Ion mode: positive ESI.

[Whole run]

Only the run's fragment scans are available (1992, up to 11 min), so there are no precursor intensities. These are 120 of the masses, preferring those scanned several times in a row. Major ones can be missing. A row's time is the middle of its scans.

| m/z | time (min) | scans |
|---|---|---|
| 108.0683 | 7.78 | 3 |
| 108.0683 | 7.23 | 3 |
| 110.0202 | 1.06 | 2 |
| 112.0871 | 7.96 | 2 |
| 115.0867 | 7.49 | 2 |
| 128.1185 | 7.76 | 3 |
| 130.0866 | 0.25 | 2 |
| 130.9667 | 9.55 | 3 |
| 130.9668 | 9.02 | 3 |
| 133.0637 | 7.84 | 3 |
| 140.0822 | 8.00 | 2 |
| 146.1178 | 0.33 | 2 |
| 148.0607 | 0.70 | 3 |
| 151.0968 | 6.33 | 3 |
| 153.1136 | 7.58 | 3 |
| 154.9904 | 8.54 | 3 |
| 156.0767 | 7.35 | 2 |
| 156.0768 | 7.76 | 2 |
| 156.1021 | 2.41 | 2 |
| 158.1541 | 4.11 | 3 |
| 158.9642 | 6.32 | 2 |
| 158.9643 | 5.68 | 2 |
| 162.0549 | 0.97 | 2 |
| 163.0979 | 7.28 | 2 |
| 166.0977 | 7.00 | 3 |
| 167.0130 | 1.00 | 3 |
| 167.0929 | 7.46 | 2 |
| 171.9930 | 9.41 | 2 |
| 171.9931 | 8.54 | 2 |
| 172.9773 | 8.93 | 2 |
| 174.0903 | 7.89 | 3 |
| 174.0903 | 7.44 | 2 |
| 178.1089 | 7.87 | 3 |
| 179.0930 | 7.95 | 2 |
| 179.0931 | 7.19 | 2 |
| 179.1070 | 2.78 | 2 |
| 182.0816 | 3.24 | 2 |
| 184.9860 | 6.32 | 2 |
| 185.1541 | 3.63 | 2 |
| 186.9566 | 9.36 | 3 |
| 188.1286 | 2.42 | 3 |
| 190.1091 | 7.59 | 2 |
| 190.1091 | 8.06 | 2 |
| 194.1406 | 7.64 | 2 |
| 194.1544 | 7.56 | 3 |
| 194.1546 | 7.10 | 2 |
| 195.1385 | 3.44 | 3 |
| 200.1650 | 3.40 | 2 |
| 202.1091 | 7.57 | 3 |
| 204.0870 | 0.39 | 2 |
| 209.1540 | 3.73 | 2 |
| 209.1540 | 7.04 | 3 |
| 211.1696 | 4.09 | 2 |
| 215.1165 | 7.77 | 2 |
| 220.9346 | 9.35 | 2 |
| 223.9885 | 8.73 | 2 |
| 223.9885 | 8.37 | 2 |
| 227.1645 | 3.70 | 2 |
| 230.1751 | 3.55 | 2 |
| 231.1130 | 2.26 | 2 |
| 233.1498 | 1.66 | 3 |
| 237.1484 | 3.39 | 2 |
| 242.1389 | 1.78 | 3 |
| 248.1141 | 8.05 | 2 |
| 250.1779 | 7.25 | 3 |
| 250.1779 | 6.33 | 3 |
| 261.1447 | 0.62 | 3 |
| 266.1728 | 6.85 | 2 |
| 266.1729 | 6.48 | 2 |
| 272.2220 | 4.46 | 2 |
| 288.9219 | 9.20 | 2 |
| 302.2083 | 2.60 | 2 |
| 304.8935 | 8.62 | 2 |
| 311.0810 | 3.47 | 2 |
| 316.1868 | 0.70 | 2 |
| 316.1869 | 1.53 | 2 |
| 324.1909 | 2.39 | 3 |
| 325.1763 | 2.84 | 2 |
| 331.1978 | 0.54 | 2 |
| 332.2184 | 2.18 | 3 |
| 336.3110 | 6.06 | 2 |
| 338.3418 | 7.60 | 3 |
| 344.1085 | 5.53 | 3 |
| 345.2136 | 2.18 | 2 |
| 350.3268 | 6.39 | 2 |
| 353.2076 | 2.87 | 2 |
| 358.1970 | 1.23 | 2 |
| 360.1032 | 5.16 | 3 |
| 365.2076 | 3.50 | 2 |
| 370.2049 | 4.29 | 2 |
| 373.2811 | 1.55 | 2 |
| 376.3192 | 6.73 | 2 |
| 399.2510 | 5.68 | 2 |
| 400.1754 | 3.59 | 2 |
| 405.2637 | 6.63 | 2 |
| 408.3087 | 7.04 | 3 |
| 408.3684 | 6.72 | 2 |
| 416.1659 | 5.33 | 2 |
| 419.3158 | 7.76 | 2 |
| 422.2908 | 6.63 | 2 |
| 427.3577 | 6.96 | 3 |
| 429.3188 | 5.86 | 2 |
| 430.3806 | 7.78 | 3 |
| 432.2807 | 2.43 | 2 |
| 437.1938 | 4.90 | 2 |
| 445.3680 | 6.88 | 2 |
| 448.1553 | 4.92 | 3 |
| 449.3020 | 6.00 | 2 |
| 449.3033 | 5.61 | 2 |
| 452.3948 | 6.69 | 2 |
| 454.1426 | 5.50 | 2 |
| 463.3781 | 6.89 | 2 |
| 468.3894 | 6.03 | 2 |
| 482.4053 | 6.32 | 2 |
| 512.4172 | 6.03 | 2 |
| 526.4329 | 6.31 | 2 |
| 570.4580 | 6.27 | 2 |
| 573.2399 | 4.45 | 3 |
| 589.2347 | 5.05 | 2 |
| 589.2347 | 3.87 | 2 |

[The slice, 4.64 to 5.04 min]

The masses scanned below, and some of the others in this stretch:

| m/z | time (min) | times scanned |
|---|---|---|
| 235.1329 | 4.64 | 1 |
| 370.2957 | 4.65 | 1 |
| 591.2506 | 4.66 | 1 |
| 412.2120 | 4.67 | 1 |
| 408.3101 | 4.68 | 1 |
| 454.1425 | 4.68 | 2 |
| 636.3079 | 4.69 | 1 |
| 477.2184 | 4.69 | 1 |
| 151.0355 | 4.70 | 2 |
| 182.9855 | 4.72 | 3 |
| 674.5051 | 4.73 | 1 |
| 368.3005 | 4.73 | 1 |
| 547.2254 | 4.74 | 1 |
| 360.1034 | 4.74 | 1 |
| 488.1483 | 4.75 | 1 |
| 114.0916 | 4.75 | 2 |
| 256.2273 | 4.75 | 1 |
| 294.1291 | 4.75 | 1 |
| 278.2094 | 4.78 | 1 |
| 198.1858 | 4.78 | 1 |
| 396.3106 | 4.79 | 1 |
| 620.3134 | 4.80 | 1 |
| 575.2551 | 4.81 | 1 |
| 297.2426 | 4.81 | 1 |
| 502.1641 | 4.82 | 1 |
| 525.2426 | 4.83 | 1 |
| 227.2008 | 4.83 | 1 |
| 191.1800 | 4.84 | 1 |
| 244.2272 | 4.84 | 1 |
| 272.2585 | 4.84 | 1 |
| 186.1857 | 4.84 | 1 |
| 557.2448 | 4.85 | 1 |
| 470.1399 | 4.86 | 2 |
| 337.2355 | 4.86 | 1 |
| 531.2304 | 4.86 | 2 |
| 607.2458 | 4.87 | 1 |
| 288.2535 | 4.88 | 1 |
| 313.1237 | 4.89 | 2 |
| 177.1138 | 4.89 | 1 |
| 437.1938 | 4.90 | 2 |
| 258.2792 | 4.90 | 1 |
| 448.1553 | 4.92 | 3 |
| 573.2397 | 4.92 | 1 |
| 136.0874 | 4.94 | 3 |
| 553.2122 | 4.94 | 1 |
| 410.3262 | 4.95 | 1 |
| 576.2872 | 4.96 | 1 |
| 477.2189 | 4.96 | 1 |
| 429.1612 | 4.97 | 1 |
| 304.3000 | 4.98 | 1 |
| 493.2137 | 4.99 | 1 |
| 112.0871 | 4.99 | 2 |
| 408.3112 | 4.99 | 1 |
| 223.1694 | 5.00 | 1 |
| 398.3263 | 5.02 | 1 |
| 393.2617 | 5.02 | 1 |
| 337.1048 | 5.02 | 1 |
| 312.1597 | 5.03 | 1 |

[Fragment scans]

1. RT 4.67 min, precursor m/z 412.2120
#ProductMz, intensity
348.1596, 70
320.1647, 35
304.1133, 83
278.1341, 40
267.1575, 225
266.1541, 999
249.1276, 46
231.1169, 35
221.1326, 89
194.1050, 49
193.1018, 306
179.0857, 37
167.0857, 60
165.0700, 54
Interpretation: C24H29NO5, seen as [M+H]+. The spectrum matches Sacubitril, CCOC(=O)C(C)CC(Cc1ccc(-c2ccccc2)cc1)NC(=O)CCC(=O)O (MSI level 2). Compound class: Benzene and substituted derivatives.
Annotated peaks: 165.0700 = C13H9+; 167.0857 = C13H11+ (piece *Cc1ccc(-c2ccccc2)cc1); 179.0857 = C14H11+; 193.1018 = C15H13+; 221.1326 = C17H17+; 231.1169 = C18H15+; 249.1276 = C18H17O+; 266.1541 = C18H20NO+; 320.1647 = C21H22NO2+; 348.1596 = C22H22NO3+

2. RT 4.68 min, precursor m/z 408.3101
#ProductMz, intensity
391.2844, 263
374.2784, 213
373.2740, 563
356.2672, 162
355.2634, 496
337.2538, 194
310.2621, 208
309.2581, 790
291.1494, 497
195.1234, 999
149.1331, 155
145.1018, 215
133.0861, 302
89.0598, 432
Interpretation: Tentative composition C24H42NO4+. Class: Steroids and steroid derivatives.
Chance of each structure for C24H38O4 [M+NH4]+: 12-Ketolithocholic acid, CC(CCC(=O)O)C1CCC2C3CCC4CC(O)CCC4(C)C3CC(=O)C12C: 10%; 3a,7k-chenodeoxy-cholic-acid, CC(CCC(=O)O)C1CCC2C3C(=O)CC4CC(O)CCC4(C)C3CCC12C: 3%; not listed: 87%
Annotated peaks: 145.1018 = C11H13+; 149.1331 = C11H17+; 309.2581 = C23H33+; 337.2538 = C24H33O+; 355.2634 = C24H35O2+; 373.2740 = C24H37O3+; 391.2844 = C24H39O4+

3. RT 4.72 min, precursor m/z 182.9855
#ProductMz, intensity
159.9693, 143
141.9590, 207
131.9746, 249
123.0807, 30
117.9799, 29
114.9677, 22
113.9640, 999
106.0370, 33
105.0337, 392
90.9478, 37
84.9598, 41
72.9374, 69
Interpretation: Likely inorganic or metal-containing ion.

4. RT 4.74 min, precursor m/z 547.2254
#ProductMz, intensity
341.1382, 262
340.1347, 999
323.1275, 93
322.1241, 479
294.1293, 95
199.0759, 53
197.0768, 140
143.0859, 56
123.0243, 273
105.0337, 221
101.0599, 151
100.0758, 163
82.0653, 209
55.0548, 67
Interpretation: Low-mass fragments fit 143.0859 C11H11+, 101.0599 C5H9O2+, 100.0758 C5H10NO+, 82.0653 C5H8N+, 55.0548 C4H7+.

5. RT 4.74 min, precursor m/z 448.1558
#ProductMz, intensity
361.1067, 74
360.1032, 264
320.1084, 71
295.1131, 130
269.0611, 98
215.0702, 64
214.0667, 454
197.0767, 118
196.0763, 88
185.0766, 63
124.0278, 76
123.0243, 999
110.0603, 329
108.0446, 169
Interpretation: Tentative composition C26H23FNO5+.
Annotated peaks: 108.0446 = C6H6NO+; 110.0603 = C6H8NO+; 123.0243 = C7H4FO+; 185.0766 = C13H10F+; 197.0767 = C14H10F+; 214.0667 = C13H9FNO+

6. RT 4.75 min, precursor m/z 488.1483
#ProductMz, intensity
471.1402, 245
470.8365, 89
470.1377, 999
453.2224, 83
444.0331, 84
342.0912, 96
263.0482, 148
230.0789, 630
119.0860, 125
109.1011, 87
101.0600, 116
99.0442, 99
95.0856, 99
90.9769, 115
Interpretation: Precursor loses H2O to 470.1377. Low-mass fragments fit 119.0860 C9H11+, 109.1011 C8H13+, 101.0600 C5H9O2+, 99.0442 C5H7O2+, 95.0856 C7H11+. Tentative formulas, best first: C19H32NNaO8PS+ 0.24.

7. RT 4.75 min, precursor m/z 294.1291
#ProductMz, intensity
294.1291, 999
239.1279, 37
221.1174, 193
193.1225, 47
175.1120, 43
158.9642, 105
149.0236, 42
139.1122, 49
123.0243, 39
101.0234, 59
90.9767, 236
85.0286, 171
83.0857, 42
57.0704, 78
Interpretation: Tentative composition C19H17FNO+. Possibly formed in the source.

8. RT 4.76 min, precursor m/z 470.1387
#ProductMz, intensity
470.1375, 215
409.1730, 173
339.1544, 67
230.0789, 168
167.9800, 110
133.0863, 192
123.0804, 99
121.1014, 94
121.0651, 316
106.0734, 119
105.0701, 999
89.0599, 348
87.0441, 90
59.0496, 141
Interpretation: Tentative composition C26H22FNNaO5+. Another ion of the same compound would help confirm this.
Annotated peaks: 59.0496 = C3H7O+; 87.0441 = C4H7O2+; 105.0701 = C8H9+; 121.0651 = C8H9O+; 121.1014 = C9H13+; 123.0804 = C8H11O+; 230.0789 = C11H13NNaO3+; 339.1544 = C25H20F+; 470.1375 = C26H22FNNaO5+ (precursor)

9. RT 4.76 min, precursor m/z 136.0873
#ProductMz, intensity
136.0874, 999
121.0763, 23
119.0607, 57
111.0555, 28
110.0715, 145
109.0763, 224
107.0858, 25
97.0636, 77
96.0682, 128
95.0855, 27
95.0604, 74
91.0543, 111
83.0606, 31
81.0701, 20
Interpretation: Tentative composition C7H10N3+.
Annotated peaks: 81.0701 = C6H9+; 83.0606 = C4H7N2+; 95.0604 = C5H7N2+; 109.0763 = C6H9N2+; 110.0715 = C5H8N3+; 119.0607 = C7H7N2+; 136.0874 = C7H10N3+ (precursor)

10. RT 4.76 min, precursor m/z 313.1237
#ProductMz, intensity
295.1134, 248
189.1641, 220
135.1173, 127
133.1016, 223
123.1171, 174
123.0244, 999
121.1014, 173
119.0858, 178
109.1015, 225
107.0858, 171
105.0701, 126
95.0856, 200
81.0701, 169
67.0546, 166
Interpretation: Precursor loses H2O to 295.1134. Low-mass fragments fit 135.1173 C10H15+, 133.1016 C10H13+, 123.1171 C9H15+, 121.1014 C9H13+, 119.0858 C9H11+, 109.1015 C8H13+, 107.0858 C8H11+, 105.0701 C8H9+, 95.0856 C7H11+, 81.0701 C6H9+, 67.0546 C5H7+. Tentative formulas, best first: C17H22NaO2S+ 0.12.

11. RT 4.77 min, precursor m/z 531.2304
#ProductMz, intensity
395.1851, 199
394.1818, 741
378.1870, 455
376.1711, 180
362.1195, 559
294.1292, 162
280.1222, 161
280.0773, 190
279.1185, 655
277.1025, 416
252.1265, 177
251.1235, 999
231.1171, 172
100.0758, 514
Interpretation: Low-mass fragments fit 100.0758 C5H10NO+.

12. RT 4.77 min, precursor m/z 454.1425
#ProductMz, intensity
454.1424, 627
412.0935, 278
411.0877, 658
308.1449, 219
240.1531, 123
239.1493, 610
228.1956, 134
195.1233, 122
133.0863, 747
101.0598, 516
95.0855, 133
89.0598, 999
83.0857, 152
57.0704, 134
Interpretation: Tentative composition C26H22FNNaO4+. Another ion of the same compound would help confirm this.
Annotated peaks: 57.0704 = C4H9+; 83.0857 = C6H11+; 95.0855 = C7H11+; 101.0598 = C5H9O2+; 411.0877 = C23H15FNNaO4+•; 454.1424 = C26H22FNNaO4+ (precursor)

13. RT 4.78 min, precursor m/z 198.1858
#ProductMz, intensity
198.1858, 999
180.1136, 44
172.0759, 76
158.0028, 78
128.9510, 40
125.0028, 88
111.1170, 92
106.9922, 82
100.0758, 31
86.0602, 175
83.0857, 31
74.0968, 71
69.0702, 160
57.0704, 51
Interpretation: Tentative composition C12H24NO+.
Chance of each structure for C12H23NO [M+H]+: Azacyclotridecan-2-one, O=C1CCCCCCCCCCCN1: 26%; not listed: 74%
Annotated peaks: 57.0704 = C4H9+; 69.0702 = C5H9+; 74.0968 = C4H12N+; 83.0857 = C6H11+; 86.0602 = C4H8NO+; 100.0758 = C5H10NO+; 111.1170 = C8H15+; 198.1858 = C12H24NO+ (precursor)

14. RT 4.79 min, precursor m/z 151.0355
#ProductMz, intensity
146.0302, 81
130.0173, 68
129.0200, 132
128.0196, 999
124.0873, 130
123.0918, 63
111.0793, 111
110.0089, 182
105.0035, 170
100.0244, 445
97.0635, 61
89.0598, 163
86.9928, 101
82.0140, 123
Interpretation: Likely magnesium adduct ion: MgC5H7N2O2+.

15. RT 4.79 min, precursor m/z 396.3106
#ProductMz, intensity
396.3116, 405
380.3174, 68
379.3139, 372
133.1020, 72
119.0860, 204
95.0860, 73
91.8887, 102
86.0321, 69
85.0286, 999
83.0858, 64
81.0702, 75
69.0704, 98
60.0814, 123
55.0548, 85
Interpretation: Probably CAR 16:2, C23H42NO4, as [M]+.
Annotated peaks: 55.0548 = C4H7+; 60.0814 = C3H10N+; 69.0704 = C5H9+; 81.0702 = C6H9+; 83.0858 = C6H11+; 85.0286 = C4H5O2+; 95.0860 = C7H11+; 119.0860 = C9H11+; 133.1020 = C10H13+; 396.3116 = C23H42NO4+ (precursor)

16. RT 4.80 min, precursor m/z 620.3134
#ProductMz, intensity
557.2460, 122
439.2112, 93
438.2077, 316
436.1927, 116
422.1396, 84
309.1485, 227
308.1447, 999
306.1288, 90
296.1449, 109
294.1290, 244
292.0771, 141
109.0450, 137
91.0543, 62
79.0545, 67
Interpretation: Likely formula C35H39FN2O6 ([M+NH4]+, ion C35H43FN3O6+).
Annotated peaks: 79.0545 = C6H7+; 91.0543 = C7H7+; 109.0450 = C7H6F+; 422.1396 = C24H21FNO5+; 436.1927 = C26H27FNO4+; 557.2460 = C33H34FN2O5+

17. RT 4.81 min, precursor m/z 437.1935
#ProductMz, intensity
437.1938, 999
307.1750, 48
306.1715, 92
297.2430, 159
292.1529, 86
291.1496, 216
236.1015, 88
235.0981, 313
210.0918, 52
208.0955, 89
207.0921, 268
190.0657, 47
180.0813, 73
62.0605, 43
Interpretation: Tentative composition C24H30NaO6+. This scan alone may not settle the call.

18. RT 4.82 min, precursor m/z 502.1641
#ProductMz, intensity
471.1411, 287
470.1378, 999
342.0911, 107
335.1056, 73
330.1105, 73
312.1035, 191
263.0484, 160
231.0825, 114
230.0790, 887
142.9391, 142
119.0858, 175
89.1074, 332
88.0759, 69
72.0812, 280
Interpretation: Precursor loses CH4O to 470.1378. Low-mass fragments fit 119.0858 C9H11+, 89.1074 C4H13N2+, 88.0759 C4H10NO+, 72.0812 C4H10N+. Tentative formulas, best first: C18H29N3NaO12+ 0.27; C24H28N3O7S+ 0.21.

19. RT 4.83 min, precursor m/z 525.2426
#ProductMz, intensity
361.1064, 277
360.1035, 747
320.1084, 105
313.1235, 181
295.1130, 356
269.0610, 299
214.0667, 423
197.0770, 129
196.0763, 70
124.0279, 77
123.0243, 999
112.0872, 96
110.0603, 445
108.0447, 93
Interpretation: Low-mass fragments fit 112.0872 C5H10N3+, 110.0603 C6H8NO+, 108.0447 C6H6NO+.

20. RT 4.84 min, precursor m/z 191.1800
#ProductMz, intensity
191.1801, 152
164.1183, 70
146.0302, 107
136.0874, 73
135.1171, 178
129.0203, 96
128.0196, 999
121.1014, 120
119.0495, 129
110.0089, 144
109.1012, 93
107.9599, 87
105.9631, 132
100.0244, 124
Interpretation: Tentative composition C14H23+. Much of the strong signal is not assigned to this ion.

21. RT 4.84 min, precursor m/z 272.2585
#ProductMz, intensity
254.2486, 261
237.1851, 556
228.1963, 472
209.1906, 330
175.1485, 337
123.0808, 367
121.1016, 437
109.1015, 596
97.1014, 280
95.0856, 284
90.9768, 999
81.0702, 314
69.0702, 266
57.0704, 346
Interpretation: Tentative composition C16H34NO2+.
Annotated peaks: 57.0704 = C4H9+; 69.0702 = C5H9+; 81.0702 = C6H9+; 95.0856 = C7H11+; 97.1014 = C7H13+; 109.1015 = C8H13+; 121.1016 = C9H13+; 123.0808 = C8H11O+; 209.1906 = C14H25O+; 228.1963 = C13H26NO2+; 254.2486 = C16H32NO+

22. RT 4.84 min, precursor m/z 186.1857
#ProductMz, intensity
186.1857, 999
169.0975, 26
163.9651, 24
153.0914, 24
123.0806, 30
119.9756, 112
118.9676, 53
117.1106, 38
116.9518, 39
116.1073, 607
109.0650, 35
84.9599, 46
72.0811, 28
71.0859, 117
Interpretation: Likely formula C11H23NO ([M+H]+, ion C11H24NO+). This scan alone may not settle the call.
Annotated peaks: 71.0859 = C5H11+; 72.0811 = C4H10N+; 116.1073 = C6H14NO+; 186.1857 = C11H24NO+ (precursor)

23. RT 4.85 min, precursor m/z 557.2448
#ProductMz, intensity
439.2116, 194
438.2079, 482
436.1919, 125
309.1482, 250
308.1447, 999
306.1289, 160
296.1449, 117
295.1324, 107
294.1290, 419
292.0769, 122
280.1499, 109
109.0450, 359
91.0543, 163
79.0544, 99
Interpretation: Likely formula C33H33FN2O5 ([M+H]+, ion C33H34FN2O5+).
Chance of each structure for C33H33FN2O5 [M+H]+: CC(C)C1(C(=O)Nc2ccccc2)C(=O)N(CCC2CC(O)CC(=O)O2)C(c2ccc(F)cc2)=C1c1ccccc1: 16%; CC(C)c1c(OC(=O)Nc2ccccc2)c(-c2ccccc2)c(-c2ccc(F)cc2)n1CCC1CC(O)CC(=O)O1: 5%; CC(C)c1c(C(=O)Nc2ccccc2)c(-c2ccccc2O)c(-c2ccc(F)cc2)n1CCC1CC(O)CC(=O)O1 (in silico): 3%; not listed: 76%
Annotated peaks: 79.0544 = C6H7+; 91.0543 = C7H7+; 109.0450 = C7H6F+; 280.1499 = C19H19FN+; 296.1449 = C19H19FNO+

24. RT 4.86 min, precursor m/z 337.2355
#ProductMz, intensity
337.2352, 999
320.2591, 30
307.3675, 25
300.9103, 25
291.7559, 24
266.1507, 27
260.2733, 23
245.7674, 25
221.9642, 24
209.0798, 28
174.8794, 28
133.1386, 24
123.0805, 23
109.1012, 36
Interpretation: Tentative composition C18H34NaO4+. This scan alone may not settle the call.

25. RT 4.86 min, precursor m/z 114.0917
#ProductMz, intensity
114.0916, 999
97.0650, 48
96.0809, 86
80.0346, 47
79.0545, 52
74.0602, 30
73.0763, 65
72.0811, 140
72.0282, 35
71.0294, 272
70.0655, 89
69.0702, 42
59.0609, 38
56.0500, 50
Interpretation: Composition C6H12NO+; not identified further.

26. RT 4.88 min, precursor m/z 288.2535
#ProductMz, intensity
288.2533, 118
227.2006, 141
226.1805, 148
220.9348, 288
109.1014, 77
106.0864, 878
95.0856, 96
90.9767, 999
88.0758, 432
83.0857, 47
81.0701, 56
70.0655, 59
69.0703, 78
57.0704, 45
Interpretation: [M+H]+ of C16H33NO3: Lauryl diethanolamide, CCCCCCCCCCCC(=O)N(CCO)CCO, or an isomer much like it. Class: Fatty Acyls.
Annotated peaks: 57.0704 = C4H9+; 69.0703 = C5H9+; 70.0655 = C4H8N+; 81.0701 = C6H9+; 83.0857 = C6H11+; 88.0758 = C4H10NO+; 95.0856 = C7H11+; 106.0864 = C4H12NO2+; 109.1014 = C8H13+; 226.1805 = C13H24NO2+; 227.2006 = C14H27O2+; 288.2533 = C16H34NO3+ (precursor)

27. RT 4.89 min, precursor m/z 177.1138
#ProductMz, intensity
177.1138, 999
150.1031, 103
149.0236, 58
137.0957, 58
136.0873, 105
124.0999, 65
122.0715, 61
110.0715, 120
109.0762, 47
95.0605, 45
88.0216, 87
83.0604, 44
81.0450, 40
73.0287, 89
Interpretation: Tentative composition C9H13N4+.
Annotated peaks: 81.0450 = C4H5N2+; 83.0604 = C4H7N2+; 95.0605 = C5H7N2+; 109.0762 = C6H9N2+; 110.0715 = C5H8N3+; 122.0715 = C6H8N3+; 136.0873 = C7H10N3+; 137.0957 = C7H11N3+•; 150.1031 = C8H12N3+; 177.1138 = C9H13N4+ (precursor)

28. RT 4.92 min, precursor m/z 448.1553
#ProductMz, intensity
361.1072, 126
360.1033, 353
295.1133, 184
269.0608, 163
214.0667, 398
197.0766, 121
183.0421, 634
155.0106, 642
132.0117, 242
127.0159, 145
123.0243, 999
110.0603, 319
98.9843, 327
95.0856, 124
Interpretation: Tentative composition C26H23FNO5+. This scan alone may not settle the call.
Annotated peaks: 95.0856 = C7H11+; 110.0603 = C6H8NO+; 123.0243 = C7H4FO+; 197.0766 = C14H10F+; 214.0667 = C13H9FNO+; 295.1133 = C19H16FO2+

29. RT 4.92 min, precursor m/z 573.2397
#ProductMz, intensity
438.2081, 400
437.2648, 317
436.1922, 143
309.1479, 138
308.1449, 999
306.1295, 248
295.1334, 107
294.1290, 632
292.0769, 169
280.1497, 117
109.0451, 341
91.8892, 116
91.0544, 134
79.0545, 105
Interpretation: Likely formula C33H33FN2O6 ([M+H]+, ion C33H34FN2O6+).
Annotated peaks: 91.0544 = C7H7+; 109.0451 = C7H6F+; 280.1497 = C19H19FN+; 306.1295 = C20H17FNO+; 437.2648 = C32H34F+

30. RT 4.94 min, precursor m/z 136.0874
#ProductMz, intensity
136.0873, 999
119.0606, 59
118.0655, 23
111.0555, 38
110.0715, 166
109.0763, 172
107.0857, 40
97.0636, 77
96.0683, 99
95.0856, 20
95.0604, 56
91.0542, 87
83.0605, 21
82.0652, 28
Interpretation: Tentative composition C7H10N3+.
Annotated peaks: 82.0652 = C5H8N+; 83.0605 = C4H7N2+; 95.0604 = C5H7N2+; 109.0763 = C6H9N2+; 110.0715 = C5H8N3+; 119.0606 = C7H7N2+; 136.0873 = C7H10N3+ (precursor)

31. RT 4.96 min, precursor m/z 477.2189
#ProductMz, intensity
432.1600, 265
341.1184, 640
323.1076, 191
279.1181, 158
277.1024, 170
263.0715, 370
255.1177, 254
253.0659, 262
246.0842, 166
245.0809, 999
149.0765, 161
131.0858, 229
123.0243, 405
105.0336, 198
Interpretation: Tentative composition C19H33N4O10+. This spectrum alone may not be enough to confirm it.

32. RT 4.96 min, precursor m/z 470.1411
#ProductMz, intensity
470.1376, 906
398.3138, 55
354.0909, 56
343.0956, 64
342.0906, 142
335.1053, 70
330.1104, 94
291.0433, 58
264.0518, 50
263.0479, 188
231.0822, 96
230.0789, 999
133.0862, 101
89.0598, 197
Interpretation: Low-mass fragments fit 133.0862 C6H13O3+, 89.0598 C4H9O2+. Often a marker: 89.0598 (polyethylene glycol unit); isomers are possible.

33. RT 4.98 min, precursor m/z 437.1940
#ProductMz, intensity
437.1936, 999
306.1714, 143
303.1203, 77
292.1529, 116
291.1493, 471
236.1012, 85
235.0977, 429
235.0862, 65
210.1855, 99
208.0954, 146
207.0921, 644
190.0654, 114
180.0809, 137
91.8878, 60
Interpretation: Tentative composition C24H30NaO6+. This scan alone may not settle the call.

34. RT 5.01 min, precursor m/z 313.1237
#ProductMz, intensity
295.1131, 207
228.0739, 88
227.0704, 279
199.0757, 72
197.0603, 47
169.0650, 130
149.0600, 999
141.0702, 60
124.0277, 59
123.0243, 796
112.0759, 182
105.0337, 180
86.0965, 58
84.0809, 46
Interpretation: Precursor loses H2O to 295.1131. Low-mass fragments fit 141.0702 C11H9+, 112.0759 C6H10NO+, 86.0965 C5H12N+.

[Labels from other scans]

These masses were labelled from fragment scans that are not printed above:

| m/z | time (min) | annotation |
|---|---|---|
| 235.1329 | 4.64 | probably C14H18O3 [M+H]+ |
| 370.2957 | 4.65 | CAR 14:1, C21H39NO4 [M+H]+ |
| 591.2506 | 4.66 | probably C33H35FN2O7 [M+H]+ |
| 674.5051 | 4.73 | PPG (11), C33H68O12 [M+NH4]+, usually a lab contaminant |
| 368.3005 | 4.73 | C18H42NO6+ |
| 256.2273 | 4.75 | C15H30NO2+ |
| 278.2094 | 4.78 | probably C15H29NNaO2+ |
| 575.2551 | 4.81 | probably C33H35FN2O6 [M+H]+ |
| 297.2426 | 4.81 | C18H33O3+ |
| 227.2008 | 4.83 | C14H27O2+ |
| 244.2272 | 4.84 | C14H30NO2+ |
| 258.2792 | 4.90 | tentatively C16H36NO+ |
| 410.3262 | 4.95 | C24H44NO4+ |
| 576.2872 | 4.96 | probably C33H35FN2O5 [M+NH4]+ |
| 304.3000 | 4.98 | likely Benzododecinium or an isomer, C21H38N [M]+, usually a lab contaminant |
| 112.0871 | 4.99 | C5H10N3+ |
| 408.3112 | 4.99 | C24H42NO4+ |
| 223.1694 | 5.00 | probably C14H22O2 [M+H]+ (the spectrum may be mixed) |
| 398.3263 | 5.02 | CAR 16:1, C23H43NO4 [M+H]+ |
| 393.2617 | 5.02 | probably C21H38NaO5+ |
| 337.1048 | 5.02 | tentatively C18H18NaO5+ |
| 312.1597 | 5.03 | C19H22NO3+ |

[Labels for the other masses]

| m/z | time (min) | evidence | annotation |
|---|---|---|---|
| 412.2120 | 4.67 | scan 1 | putatively Sacubitril, C24H29NO5 [M+H]+ |
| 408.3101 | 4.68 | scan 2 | tentatively C24H42NO4+ |
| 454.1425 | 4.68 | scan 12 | tentatively C26H22FNNaO4+ |
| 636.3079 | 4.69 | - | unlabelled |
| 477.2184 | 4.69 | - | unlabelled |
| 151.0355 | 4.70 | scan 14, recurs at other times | probably a magnesium adduct ion (perhaps background, or a peak's tail) |
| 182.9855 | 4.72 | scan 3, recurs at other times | probably an inorganic or metal-containing ion (perhaps background, or a peak's tail) |
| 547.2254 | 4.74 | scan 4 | unlabelled |
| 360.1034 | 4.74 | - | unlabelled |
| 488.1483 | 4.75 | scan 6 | unlabelled |
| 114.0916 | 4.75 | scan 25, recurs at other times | probably C6H12NO+ (perhaps background, or a peak's tail) |
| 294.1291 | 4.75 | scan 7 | tentatively C19H17FNO+ |
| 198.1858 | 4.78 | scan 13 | tentatively C12H24NO+ |
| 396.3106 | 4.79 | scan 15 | likely CAR 16:2, C23H42NO4 [M]+ |
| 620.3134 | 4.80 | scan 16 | probably C35H39FN2O6 [M+NH4]+ |
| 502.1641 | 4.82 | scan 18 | unlabelled |
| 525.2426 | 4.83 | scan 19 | unlabelled |
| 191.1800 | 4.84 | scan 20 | tentatively C14H23+ (the spectrum may be mixed) |
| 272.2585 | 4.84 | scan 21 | tentatively C16H34NO2+ |
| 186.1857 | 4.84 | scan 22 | probably C11H23NO [M+H]+ |
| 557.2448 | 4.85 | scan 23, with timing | probably [M+H-H2O]+ of the molecule that gives 575.2551 (C33H35FN2O6) |
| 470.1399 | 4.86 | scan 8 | tentatively C26H22FNNaO5+ |
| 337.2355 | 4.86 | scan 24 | tentatively C18H34NaO4+ |
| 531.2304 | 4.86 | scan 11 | unlabelled |
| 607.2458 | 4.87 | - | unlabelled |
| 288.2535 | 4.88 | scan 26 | Lauryl diethanolamide or an isomer, C16H33NO3 [M+H]+, usually a lab contaminant |
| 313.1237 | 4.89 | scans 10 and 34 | unlabelled |
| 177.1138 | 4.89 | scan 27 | tentatively C9H13N4+ |
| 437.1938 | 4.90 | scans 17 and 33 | tentatively C24H30NaO6+ |
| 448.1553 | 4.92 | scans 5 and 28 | tentatively C26H23FNO5+ |
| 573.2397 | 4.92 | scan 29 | probably C33H33FN2O6 [M+H]+ |
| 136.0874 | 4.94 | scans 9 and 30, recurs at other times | tentatively C7H10N3+ (perhaps background, or a peak's tail) |
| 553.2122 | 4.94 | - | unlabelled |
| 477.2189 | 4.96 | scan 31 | tentatively C19H33N4O10+ |
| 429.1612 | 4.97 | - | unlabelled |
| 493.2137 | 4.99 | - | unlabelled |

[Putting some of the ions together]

- At 4.81 min, 2 masses probably come from one molecule, C33H35FN2O6: 575.2551 [M+H]+ and 557.2448 [M+H-H2O]+.